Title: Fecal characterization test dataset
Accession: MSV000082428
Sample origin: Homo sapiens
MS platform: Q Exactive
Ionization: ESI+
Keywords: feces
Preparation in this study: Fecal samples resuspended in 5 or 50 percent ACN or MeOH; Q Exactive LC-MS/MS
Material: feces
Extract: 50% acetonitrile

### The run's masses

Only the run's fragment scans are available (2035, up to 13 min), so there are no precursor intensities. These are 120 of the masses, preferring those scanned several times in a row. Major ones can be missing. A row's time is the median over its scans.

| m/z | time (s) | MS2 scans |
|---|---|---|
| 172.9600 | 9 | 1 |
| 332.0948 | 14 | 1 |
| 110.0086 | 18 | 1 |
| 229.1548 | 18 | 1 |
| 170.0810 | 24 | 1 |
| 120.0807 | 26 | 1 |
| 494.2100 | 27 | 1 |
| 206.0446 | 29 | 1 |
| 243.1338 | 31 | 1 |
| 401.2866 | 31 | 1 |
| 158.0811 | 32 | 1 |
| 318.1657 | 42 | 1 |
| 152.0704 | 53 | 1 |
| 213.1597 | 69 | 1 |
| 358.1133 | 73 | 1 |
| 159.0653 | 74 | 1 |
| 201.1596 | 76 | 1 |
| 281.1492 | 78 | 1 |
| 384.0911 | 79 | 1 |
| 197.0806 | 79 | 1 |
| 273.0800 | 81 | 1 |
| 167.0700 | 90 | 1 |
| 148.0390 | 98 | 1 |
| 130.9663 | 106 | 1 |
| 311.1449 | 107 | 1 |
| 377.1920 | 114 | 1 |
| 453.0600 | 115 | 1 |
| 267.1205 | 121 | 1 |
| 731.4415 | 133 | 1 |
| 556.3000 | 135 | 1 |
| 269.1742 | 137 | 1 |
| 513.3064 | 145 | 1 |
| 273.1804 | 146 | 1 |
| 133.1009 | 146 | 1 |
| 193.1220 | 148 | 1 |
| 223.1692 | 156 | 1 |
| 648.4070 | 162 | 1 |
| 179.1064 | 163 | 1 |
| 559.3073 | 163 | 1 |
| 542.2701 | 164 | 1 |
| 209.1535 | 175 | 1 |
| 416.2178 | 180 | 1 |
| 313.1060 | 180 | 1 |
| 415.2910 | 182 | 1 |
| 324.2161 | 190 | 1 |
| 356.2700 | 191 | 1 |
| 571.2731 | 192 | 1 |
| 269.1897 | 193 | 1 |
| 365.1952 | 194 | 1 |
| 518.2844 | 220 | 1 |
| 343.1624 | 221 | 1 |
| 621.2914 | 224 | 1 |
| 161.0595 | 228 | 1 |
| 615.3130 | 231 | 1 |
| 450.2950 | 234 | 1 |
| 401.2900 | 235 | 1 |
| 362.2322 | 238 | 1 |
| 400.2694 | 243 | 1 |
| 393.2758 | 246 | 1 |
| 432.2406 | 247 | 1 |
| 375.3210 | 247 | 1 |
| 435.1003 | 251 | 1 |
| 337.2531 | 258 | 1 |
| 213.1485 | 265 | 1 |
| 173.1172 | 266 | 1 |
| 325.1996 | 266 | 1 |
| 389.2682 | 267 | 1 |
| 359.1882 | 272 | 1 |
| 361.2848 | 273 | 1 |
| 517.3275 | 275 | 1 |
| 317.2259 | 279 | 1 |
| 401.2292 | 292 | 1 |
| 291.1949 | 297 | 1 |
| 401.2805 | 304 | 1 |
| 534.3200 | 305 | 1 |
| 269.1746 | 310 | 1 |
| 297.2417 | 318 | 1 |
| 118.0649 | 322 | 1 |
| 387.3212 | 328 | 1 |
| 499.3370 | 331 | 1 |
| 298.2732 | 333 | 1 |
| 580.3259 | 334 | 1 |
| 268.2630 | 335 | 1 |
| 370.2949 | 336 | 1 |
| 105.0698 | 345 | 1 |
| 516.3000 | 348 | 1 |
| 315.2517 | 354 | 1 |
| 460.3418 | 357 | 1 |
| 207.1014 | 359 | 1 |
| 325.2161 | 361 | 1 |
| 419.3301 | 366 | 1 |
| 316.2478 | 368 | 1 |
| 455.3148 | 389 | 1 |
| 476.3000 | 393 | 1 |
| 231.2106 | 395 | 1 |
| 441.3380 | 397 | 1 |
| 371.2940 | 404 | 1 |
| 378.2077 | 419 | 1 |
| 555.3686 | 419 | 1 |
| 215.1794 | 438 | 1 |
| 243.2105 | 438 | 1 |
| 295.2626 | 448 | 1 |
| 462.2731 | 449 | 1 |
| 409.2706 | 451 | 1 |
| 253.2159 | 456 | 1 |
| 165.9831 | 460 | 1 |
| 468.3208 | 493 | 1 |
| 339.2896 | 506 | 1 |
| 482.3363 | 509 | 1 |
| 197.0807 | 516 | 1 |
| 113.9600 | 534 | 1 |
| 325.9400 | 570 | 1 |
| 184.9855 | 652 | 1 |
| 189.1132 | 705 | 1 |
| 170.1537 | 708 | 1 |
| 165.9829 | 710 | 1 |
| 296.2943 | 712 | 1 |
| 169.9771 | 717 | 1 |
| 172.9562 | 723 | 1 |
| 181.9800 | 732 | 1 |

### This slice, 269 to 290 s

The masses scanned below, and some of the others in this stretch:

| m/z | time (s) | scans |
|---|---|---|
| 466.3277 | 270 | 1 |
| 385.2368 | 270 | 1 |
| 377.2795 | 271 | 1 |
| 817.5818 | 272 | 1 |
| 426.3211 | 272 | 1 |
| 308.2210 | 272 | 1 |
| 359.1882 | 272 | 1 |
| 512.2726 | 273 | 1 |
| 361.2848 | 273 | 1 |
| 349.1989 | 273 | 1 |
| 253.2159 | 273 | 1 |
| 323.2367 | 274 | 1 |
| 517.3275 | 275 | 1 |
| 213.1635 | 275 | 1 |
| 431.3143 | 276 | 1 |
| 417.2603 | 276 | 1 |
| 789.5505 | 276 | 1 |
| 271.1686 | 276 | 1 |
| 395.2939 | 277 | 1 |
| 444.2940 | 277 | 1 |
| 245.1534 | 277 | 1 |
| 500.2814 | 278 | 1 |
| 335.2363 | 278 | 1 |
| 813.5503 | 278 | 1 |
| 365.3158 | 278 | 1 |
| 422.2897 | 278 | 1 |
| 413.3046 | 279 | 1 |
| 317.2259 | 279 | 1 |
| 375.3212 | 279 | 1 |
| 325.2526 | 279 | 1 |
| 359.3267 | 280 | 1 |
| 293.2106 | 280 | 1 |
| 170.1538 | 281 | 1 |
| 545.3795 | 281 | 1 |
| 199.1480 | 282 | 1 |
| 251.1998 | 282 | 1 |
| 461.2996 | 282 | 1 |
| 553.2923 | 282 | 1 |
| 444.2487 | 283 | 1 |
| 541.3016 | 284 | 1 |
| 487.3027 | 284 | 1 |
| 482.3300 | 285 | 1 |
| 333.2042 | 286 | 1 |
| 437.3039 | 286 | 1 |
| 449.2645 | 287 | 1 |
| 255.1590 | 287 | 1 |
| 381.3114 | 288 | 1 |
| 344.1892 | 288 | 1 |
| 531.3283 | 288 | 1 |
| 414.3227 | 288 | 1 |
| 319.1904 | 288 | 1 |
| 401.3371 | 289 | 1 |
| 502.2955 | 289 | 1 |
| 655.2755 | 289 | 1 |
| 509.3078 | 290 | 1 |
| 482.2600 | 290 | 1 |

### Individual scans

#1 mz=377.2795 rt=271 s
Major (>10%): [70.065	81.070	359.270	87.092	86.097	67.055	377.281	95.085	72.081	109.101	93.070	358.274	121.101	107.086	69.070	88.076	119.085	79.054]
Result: Best ion formula, uncertain: C22H37N2O3+. (p = 0.84).
Annotated peaks: m/z 67.055 C5H7+; m/z 69.070 C5H9+; m/z 70.065 C4H8N+; m/z 72.081 C4H10N+; m/z 79.054 C6H7+; m/z 81.070 C6H9+; m/z 86.097 C5H12N+; m/z 87.092 C4H11N2+; m/z 88.076 C4H10NO+; m/z 93.070 C7H9+; m/z 95.085 C7H11+; m/z 107.086 C8H11+; m/z 109.101 C8H13+; m/z 119.085 C9H11+; m/z 121.101 C9H13+; m/z 359.270 C22H35N2O2+ (loss of H2O); m/z 377.281 precursor
Chance of each structure for C22H36N2O3 [M+H]+: CCC=CC=C1C(=O)C=CC1(O)CCCCCCCC(=O)NCCCCN (in silico) (0.07); CCC=CCC1(O)C(=O)C=CC1CC=CCCCCC(=O)NCCCCN (in silico) (0.03); other (0.90)

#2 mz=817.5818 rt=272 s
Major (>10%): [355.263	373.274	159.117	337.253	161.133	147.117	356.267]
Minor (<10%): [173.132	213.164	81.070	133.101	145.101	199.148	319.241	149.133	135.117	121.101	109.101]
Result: Composition C48H81O10+; not identified further. (p = 1.00). Class: Steroids and steroid derivatives.
Annotated peaks: m/z 81.070 C6H9+; m/z 109.101 C8H13+; m/z 121.101 C9H13+; m/z 133.101 C10H13+; m/z 135.117 C10H15+; m/z 145.101 C11H13+; m/z 147.117 C11H15+; m/z 149.133 C11H17+; m/z 159.117 C12H15+; m/z 161.133 C12H17+; m/z 173.132 C13H17+; m/z 199.148 C15H19+; m/z 213.164 C16H21+; m/z 319.241 C24H31+; m/z 337.253 C24H33O+; m/z 355.263 C24H35O2+; m/z 373.274 C24H37O3+

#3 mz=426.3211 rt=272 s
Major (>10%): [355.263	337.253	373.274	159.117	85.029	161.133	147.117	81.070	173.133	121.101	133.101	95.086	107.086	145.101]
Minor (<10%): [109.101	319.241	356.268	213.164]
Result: Composition C24H44NO5+; not identified further. (p = 1.00).
Annotated peaks: m/z 81.070 C6H9+; m/z 85.029 C4H5O2+; m/z 95.086 C7H11+; m/z 107.086 C8H11+; m/z 109.101 C8H13+; m/z 121.101 C9H13+; m/z 133.101 C10H13+; m/z 145.101 C11H13+; m/z 147.117 C11H15+; m/z 159.117 C12H15+; m/z 161.133 C12H17+; m/z 173.133 C13H17+; m/z 213.164 C16H21+; m/z 337.253 C24H33O+; m/z 355.263 C24H35O2+; m/z 373.274 C24H37O3+ (loss of 2 H2O + NH3)

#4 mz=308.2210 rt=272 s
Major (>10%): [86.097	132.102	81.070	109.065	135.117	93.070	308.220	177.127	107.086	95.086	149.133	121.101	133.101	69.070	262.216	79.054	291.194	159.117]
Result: Composition C18H30NO3+; not identified further. (p = 1.00).
Annotated peaks: m/z 69.070 C5H9+; m/z 79.054 C6H7+; m/z 81.070 C6H9+; m/z 86.097 C5H12N+; m/z 93.070 C7H9+; m/z 95.086 C7H11+; m/z 107.086 C8H11+; m/z 109.065 C7H9O+; m/z 121.101 C9H13+; m/z 132.102 C6H14NO2+; m/z 133.101 C10H13+; m/z 135.117 C10H15+; m/z 149.133 C11H17+; m/z 159.117 C12H15+; m/z 177.127 C12H17O+; m/z 262.216 C17H28NO+ (loss of CH2O2); m/z 308.220 precursor

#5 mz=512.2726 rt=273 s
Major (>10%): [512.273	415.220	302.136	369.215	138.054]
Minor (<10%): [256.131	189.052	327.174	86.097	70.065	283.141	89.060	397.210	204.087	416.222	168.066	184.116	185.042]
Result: C26H39N3NaO6+; most likely C26H39N3O6 as [M+Na]+. No structure assigned. (p = 0.95). Class: Carboxylic acids and derivatives.
Annotated peaks: m/z 70.065 C4H8N+; m/z 86.097 C5H12N+; m/z 168.066 C8H10NO3+; m/z 185.042 C6H10NaO5+; m/z 189.052 C9H10NaO3+; m/z 204.087 C8H14NO5+; m/z 256.131 C14H19NNaO2+; m/z 283.141 C15H20N2NaO2+; m/z 327.174 C24H23O+; m/z 369.215 C20H30N2NaO3+; m/z 397.210 C21H30N2NaO4+; m/z 415.220 C21H32N2NaO5+ (loss of C5H7NO); m/z 512.273 precursor

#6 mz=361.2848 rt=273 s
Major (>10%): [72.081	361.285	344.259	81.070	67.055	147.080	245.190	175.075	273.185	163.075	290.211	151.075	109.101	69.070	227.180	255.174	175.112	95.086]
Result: Composition C22H37N2O2+; not identified further. (p = 0.99).
Annotated peaks: m/z 67.055 C5H7+; m/z 69.070 C5H9+; m/z 72.081 C4H10N+; m/z 81.070 C6H9+; m/z 95.086 C7H11+; m/z 109.101 C8H13+; m/z 147.080 C10H11O+; m/z 151.075 C9H11O2+; m/z 163.075 C10H11O2+; m/z 175.075 C11H11O2+; m/z 175.112 C12H15O+; m/z 227.180 C17H23+; m/z 245.190 C17H25O+; m/z 273.185 C18H25O2+ (loss of C4H12N2); m/z 290.211 C18H28NO2+ (loss of C4H9N); m/z 344.259 C22H34NO2+ (loss of NH3); m/z 361.285 precursor

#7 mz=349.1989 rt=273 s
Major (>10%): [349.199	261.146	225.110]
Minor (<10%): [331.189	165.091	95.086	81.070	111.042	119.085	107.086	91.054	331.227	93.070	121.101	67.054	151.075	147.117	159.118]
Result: C18H30NaO5+; most likely C18H30O5 as [M+Na]+. No structure assigned. (p = 0.93).
Annotated peaks: m/z 67.054 C5H7+; m/z 81.070 C6H9+; m/z 91.054 C7H7+; m/z 93.070 C7H9+; m/z 95.086 C7H11+; m/z 107.086 C8H11+; m/z 111.042 C4H8NaO2+; m/z 119.085 C9H11+; m/z 121.101 C9H13+; m/z 147.117 C11H15+; m/z 151.075 C9H11O2+; m/z 159.118 C12H15+; m/z 165.091 C10H13O2+; m/z 225.110 C10H18NaO4+; m/z 261.146 C14H22NaO3+ (loss of C4H8O2); m/z 349.199 precursor

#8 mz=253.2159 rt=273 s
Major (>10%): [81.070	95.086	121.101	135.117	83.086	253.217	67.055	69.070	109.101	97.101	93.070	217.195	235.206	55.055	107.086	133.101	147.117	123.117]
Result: Composition C16H29O2+; not identified further. (p = 1.00).
Annotated peaks: m/z 55.055 C4H7+; m/z 67.055 C5H7+; m/z 69.070 C5H9+; m/z 81.070 C6H9+; m/z 83.086 C6H11+; m/z 93.070 C7H9+; m/z 95.086 C7H11+; m/z 97.101 C7H13+; m/z 107.086 C8H11+; m/z 109.101 C8H13+; m/z 121.101 C9H13+; m/z 123.117 C9H15+; m/z 133.101 C10H13+; m/z 135.117 C10H15+; m/z 217.195 C16H25+ (loss of 2 H2O); m/z 235.206 C16H27O+ (loss of H2O); m/z 253.217 precursor

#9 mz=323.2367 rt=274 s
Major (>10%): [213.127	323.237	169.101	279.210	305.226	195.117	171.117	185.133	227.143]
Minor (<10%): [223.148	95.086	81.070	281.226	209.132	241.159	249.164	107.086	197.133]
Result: Best ion formula, uncertain: C23H31O+. (p = 0.69).
Annotated peaks: m/z 81.070 C6H9+; m/z 95.086 C7H11+; m/z 107.086 C8H11+; m/z 169.101 C13H13+; m/z 171.117 C13H15+; m/z 185.133 C14H17+; m/z 195.117 C15H15+; m/z 197.133 C15H17+; m/z 209.132 C16H17+; m/z 213.127 C15H17O+; m/z 223.148 C17H19+; m/z 227.143 C16H19O+ (loss of C7H12); m/z 241.159 C17H21O+ (loss of C6H10); m/z 249.164 C19H21+ (loss of C4H10O); m/z 279.210 C21H27+ (loss of C2H4O); m/z 281.226 C21H29+ (loss of C2H2O); m/z 305.226 C23H29+ (loss of H2O); m/z 323.237 precursor

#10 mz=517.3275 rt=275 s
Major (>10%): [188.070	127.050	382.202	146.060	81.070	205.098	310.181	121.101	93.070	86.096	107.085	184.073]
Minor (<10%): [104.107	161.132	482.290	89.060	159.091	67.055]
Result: Best ion formula, uncertain: C29H45N2O6+. (p = 0.67).
Annotated peaks: m/z 67.055 C5H7+; m/z 81.070 C6H9+; m/z 86.096 C5H12N+; m/z 93.070 C7H9+; m/z 104.107 C5H14NO+; m/z 107.085 C8H11+; m/z 121.101 C9H13+; m/z 127.050 C5H7N2O2+; m/z 146.060 C9H8NO+; m/z 159.091 C10H11N2+; m/z 161.132 C12H17+; m/z 188.070 C11H10NO2+; m/z 205.098 C11H13N2O2+; m/z 310.181 C20H24NO2+; m/z 482.290 C29H40NO5+ (loss of H2O + NH3)

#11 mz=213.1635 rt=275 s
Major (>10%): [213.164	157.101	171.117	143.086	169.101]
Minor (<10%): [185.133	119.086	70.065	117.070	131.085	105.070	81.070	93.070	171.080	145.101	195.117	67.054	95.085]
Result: Mass differences fit C2H4 to 185.133, C3H6 to 171.117, C4H8 to 157.101, C5H8 to 145.101. Low-mass fragments fit 171.117 C13H15+, 169.101 C13H13+, 157.101 C12H13+, 145.101 C11H13+, 143.086 C11H11+, 131.085 C10H11+, 119.086 C9H11+, 117.070 C9H9+, 105.070 C8H9+, 95.085 C7H11+, 93.070 C7H9+, 81.070 C6H9+, 67.054 C5H7+.

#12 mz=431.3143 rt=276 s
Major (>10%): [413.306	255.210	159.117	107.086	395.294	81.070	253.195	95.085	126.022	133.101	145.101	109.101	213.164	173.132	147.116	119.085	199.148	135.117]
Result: Composition C27H43O4+; not identified further. (p = 1.00).
Annotated peaks: m/z 81.070 C6H9+; m/z 95.085 C7H11+; m/z 107.086 C8H11+; m/z 109.101 C8H13+; m/z 119.085 C9H11+; m/z 133.101 C10H13+; m/z 135.117 C10H15+; m/z 145.101 C11H13+; m/z 147.116 C11H15+; m/z 159.117 C12H15+; m/z 173.132 C13H17+; m/z 199.148 C15H19+; m/z 213.164 C16H21+; m/z 253.195 C19H25+; m/z 255.210 C19H27+; m/z 395.294 C27H39O2+ (loss of 2 H2O); m/z 413.306 C27H41O3+ (loss of H2O)

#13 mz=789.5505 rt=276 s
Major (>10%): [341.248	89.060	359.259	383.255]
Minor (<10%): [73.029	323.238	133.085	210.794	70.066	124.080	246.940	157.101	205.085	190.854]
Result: Composition C46H77O10+; not identified further. This scan alone may not settle the call. (p = 0.92).
Annotated peaks: m/z 73.029 C3H5O2+; m/z 157.101 C12H13+; m/z 205.085 C12H13O3+; m/z 341.248 C23H33O2+; m/z 359.259 C23H35O3+

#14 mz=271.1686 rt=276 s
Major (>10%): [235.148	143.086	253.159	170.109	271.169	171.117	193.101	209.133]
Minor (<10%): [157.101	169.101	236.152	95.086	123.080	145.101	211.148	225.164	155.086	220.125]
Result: Composition C18H23O2+; not identified further. (p = 0.99).
Annotated peaks: m/z 95.086 C7H11+; m/z 123.080 C8H11O+; m/z 143.086 C11H11+; m/z 145.101 C11H13+; m/z 155.086 C12H11+; m/z 157.101 C12H13+; m/z 169.101 C13H13+; m/z 170.109 C13H14+•; m/z 171.117 C13H15+; m/z 193.101 C15H13+; m/z 209.133 C16H17+ (loss of C2H6O2); m/z 211.148 C16H19+ (loss of C2H4O2); m/z 225.164 C17H21+ (loss of CH2O2); m/z 235.148 C18H19+ (loss of 2 H2O); m/z 253.159 C18H21O+ (loss of H2O); m/z 271.169 precursor

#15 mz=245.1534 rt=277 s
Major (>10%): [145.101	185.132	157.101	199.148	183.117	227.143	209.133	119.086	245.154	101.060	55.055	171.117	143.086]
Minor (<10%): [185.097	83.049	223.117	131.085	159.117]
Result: Composition C16H21O2+; not identified further. (p = 0.99).
Annotated peaks: m/z 55.055 C4H7+; m/z 83.049 C5H7O+; m/z 101.060 C5H9O2+; m/z 119.086 C9H11+; m/z 131.085 C10H11+; m/z 143.086 C11H11+; m/z 145.101 C11H13+; m/z 157.101 C12H13+ (loss of C4H8O2); m/z 159.117 C12H15+ (loss of C4H6O2); m/z 171.117 C13H15+ (loss of C3H6O2); m/z 183.117 C14H15+ (loss of C2H6O2); m/z 185.097 C13H13O+ (loss of C3H8O); m/z 185.132 C14H17+ (loss of C2H4O2); m/z 199.148 C15H19+ (loss of CH2O2); m/z 209.133 C16H17+ (loss of 2 H2O); m/z 227.143 C16H19O+ (loss of H2O); m/z 245.154 precursor

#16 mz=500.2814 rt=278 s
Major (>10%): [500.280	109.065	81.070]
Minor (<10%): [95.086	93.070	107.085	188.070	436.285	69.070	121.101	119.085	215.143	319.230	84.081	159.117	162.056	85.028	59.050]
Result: Best ion formula, uncertain: C26H40F2NO6+. (p = 0.58).
Annotated peaks: m/z 59.050 C3H7O+; m/z 69.070 C5H9+; m/z 81.070 C6H9+; m/z 85.028 C4H5O2+; m/z 93.070 C7H9+; m/z 95.086 C7H11+; m/z 107.085 C8H11+; m/z 109.065 C7H9O+; m/z 119.085 C9H11+; m/z 121.101 C9H13+; m/z 159.117 C12H15+; m/z 188.070 C11H10NO2+; m/z 215.143 C15H19O+; m/z 500.280 precursor

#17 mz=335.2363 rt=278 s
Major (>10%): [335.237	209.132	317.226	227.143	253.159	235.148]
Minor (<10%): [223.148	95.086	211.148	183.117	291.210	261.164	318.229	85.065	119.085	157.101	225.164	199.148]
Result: Best ion formula, uncertain: C24H31O+. (p = 0.85).
Annotated peaks: m/z 85.065 C5H9O+; m/z 95.086 C7H11+; m/z 119.085 C9H11+; m/z 157.101 C12H13+; m/z 183.117 C14H15+; m/z 199.148 C15H19+; m/z 209.132 C16H17+; m/z 211.148 C16H19+; m/z 223.148 C17H19+; m/z 225.164 C17H21+; m/z 227.143 C16H19O+; m/z 235.148 C18H19+; m/z 253.159 C18H21O+ (loss of C6H10); m/z 261.164 C20H21+ (loss of C4H10O); m/z 291.210 C22H27+ (loss of C2H4O); m/z 317.226 C24H29+ (loss of H2O); m/z 335.237 precursor

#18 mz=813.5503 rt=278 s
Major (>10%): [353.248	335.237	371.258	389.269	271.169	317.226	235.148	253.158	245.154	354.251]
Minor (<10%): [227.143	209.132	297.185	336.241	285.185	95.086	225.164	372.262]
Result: Composition C48H77O10+; not identified further. (p = 1.00).
Annotated peaks: m/z 95.086 C7H11+; m/z 209.132 C16H17+; m/z 225.164 C17H21+; m/z 227.143 C16H19O+; m/z 235.148 C18H19+; m/z 245.154 C16H21O2+; m/z 253.158 C18H21O+; m/z 271.169 C18H23O2+; m/z 285.185 C19H25O2+; m/z 297.185 C20H25O2+; m/z 317.226 C24H29+; m/z 335.237 C24H31O+; m/z 353.248 C24H33O2+; m/z 371.258 C24H35O3+; m/z 389.269 C24H37O4+

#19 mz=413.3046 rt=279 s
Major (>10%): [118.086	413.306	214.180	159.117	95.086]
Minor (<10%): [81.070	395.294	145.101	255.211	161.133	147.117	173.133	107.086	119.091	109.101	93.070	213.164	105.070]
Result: Composition C27H41O3+; not identified further. Much of the strong signal is not assigned to this ion.

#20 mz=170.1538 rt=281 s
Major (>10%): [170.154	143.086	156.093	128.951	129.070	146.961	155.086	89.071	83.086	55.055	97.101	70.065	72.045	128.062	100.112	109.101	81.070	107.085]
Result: Best ion formula, uncertain: C10H20NO+.

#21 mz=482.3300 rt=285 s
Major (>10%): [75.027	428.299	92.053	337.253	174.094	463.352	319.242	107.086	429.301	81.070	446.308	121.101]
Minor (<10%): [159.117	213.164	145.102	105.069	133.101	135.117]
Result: Tentatively CSCCNC(=O)CCC(C)C1CCC2C3C(O)C(O)C4CC(O)CCC4(C)C3CCC12C (C27H47NO4S, [M+H]+). (p = 0.54).
Annotated peaks: m/z 75.027 C3H7S+; m/z 81.070 C6H9+; m/z 92.053 C3H10NS+; m/z 105.069 C8H9+; m/z 107.086 C8H11+; m/z 121.101 C9H13+; m/z 133.101 C10H13+; m/z 135.117 C10H15+; m/z 145.102 C11H13+; m/z 159.117 C12H15+; m/z 174.094 C8H16NOS+; m/z 213.164 C16H21+; m/z 319.242 C24H31+; m/z 337.253 C24H33O+; m/z 428.299 C27H42NOS+ (loss of 3 H2O); m/z 446.308 C27H44NO2S+ (loss of 2 H2O)
Chance of each structure for C27H47NO4S [M+H]+: CSCCNC(=O)CCC(C)C1CCC2C3C(O)C(O)C4CC(O)CCC4(C)C3CCC12C (0.54); CSCCNC(=O)CCC(C)C1CCC2C3C(O)CC4CC(O)CCC4(C)C3CC(O)C12C (0.17); other (0.29)

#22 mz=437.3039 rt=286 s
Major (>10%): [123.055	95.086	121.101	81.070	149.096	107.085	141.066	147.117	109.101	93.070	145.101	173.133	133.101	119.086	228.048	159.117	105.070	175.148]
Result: Low-mass fragments fit 173.133 C13H17+, 159.117 C12H15+, 149.096 C10H13O+, 147.117 C11H15+, 145.101 C11H13+, 141.066 C6H9N2O2+, 133.101 C10H13+, 123.055 C6H7N2O+, 121.101 C9H13+, 119.086 C9H11+, 109.101 C8H13+, 107.085 C8H11+, 105.070 C8H9+, 95.086 C7H11+, 93.070 C7H9+, 81.070 C6H9+. Tentative formulas, best first: C21H45N2O5S+, score 0.15.

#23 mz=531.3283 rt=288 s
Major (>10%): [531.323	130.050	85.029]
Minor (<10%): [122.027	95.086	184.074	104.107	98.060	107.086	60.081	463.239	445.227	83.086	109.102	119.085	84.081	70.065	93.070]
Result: Low-mass fragments fit 130.050 C5H8NO3+, 119.085 C9H11+, 109.102 C8H13+, 107.086 C8H11+, 104.107 C5H14NO+, 98.060 C5H8NO+, 95.086 C7H11+, 93.070 C7H9+, 85.029 C4H5O2+, 84.081 C5H10N+, 83.086 C6H11+, 70.065 C4H8N+, 60.081 C3H10N+. Commonly read as 104.107 (choline), 85.029 (the acylcarnitine marker), 84.081 (lysine or pipecolate immonium), though other structures fit.

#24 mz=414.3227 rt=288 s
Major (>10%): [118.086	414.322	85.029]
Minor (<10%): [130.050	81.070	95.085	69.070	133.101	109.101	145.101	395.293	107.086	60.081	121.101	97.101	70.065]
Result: Best ion formula, uncertain: C23H44NO5+. (p = 0.88).
Annotated peaks: m/z 81.070 C6H9+; m/z 85.029 C4H5O2+; m/z 95.085 C7H11+; m/z 118.086 C5H12NO2+; m/z 130.050 C5H8NO3+; m/z 414.322 precursor

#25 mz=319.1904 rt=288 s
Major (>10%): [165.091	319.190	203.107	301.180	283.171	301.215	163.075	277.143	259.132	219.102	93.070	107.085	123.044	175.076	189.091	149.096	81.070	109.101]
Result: Composition C19H27O4+; not identified further. (p = 1.00).
Annotated peaks: m/z 81.070 C6H9+; m/z 93.070 C7H9+; m/z 107.085 C8H11+; m/z 109.101 C8H13+; m/z 123.044 C7H7O2+; m/z 149.096 C10H13O+; m/z 163.075 C10H11O2+; m/z 165.091 C10H13O2+; m/z 175.076 C11H11O2+; m/z 189.091 C12H13O2+; m/z 203.107 C13H15O2+; m/z 219.102 C13H15O3+; m/z 259.132 C16H19O3+ (loss of C3H8O); m/z 277.143 C16H21O4+ (loss of C3H6); m/z 301.180 C19H25O3+ (loss of H2O); m/z 319.190 precursor

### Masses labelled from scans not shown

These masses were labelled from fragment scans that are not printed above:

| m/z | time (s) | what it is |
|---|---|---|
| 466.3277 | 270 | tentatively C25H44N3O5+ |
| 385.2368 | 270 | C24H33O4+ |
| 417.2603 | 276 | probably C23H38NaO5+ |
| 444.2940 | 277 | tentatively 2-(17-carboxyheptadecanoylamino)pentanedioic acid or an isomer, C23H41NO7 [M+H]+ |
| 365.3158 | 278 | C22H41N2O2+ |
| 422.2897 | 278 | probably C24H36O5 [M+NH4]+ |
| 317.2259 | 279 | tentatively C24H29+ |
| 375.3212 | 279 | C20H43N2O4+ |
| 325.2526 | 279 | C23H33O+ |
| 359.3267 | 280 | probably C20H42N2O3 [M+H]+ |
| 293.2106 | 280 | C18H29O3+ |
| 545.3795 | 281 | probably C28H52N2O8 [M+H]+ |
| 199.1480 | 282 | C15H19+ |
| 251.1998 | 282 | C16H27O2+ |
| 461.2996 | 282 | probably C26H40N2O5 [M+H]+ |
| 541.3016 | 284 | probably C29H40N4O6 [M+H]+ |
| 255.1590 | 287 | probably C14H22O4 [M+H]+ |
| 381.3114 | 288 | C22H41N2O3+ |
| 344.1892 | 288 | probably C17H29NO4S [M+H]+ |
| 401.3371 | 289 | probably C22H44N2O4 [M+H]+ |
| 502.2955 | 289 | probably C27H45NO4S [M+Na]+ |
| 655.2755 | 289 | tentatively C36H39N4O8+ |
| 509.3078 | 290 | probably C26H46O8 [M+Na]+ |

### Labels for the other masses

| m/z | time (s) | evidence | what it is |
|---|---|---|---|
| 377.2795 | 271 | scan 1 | tentatively C22H37N2O3+ |
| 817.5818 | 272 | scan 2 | C48H81O10+ |
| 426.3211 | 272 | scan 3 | C24H44NO5+ |
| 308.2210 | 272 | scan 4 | C18H30NO3+ |
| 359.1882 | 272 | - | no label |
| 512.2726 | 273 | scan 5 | probably C26H39N3O6 [M+Na]+ |
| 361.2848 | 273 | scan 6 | C22H37N2O2+ |
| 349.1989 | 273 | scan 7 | probably C18H30O5 [M+Na]+ |
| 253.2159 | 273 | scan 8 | C16H29O2+ |
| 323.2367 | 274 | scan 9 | tentatively C23H31O+ |
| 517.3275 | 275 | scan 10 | tentatively C29H45N2O6+ |
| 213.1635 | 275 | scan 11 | no label |
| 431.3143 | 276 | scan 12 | C27H43O4+ |
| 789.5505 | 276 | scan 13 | probably C46H77O10+ |
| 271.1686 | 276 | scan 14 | C18H23O2+ |
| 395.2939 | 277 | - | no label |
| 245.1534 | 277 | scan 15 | C16H21O2+ |
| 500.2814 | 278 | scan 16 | tentatively C26H40F2NO6+ |
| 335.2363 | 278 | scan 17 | tentatively C24H31O+ |
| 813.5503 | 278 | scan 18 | C48H77O10+ |
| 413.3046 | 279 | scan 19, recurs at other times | probably C27H41O3+ (the spectrum may be mixed) (perhaps background, or a peak's tail) |
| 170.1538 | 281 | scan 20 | tentatively C10H20NO+ |
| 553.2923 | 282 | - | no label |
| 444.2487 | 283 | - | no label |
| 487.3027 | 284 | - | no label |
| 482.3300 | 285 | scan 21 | tentatively CSCCNC(=O)CCC(C)C1CCC2C3C(O)C(O)C4CC(O)CCC4(C)C3CCC12C, C27H47NO4S [M+H]+ |
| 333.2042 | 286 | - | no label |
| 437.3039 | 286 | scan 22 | no label |
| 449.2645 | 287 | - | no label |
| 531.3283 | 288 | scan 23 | no label |
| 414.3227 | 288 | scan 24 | tentatively C23H44NO5+ |
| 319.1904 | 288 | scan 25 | C19H27O4+ |
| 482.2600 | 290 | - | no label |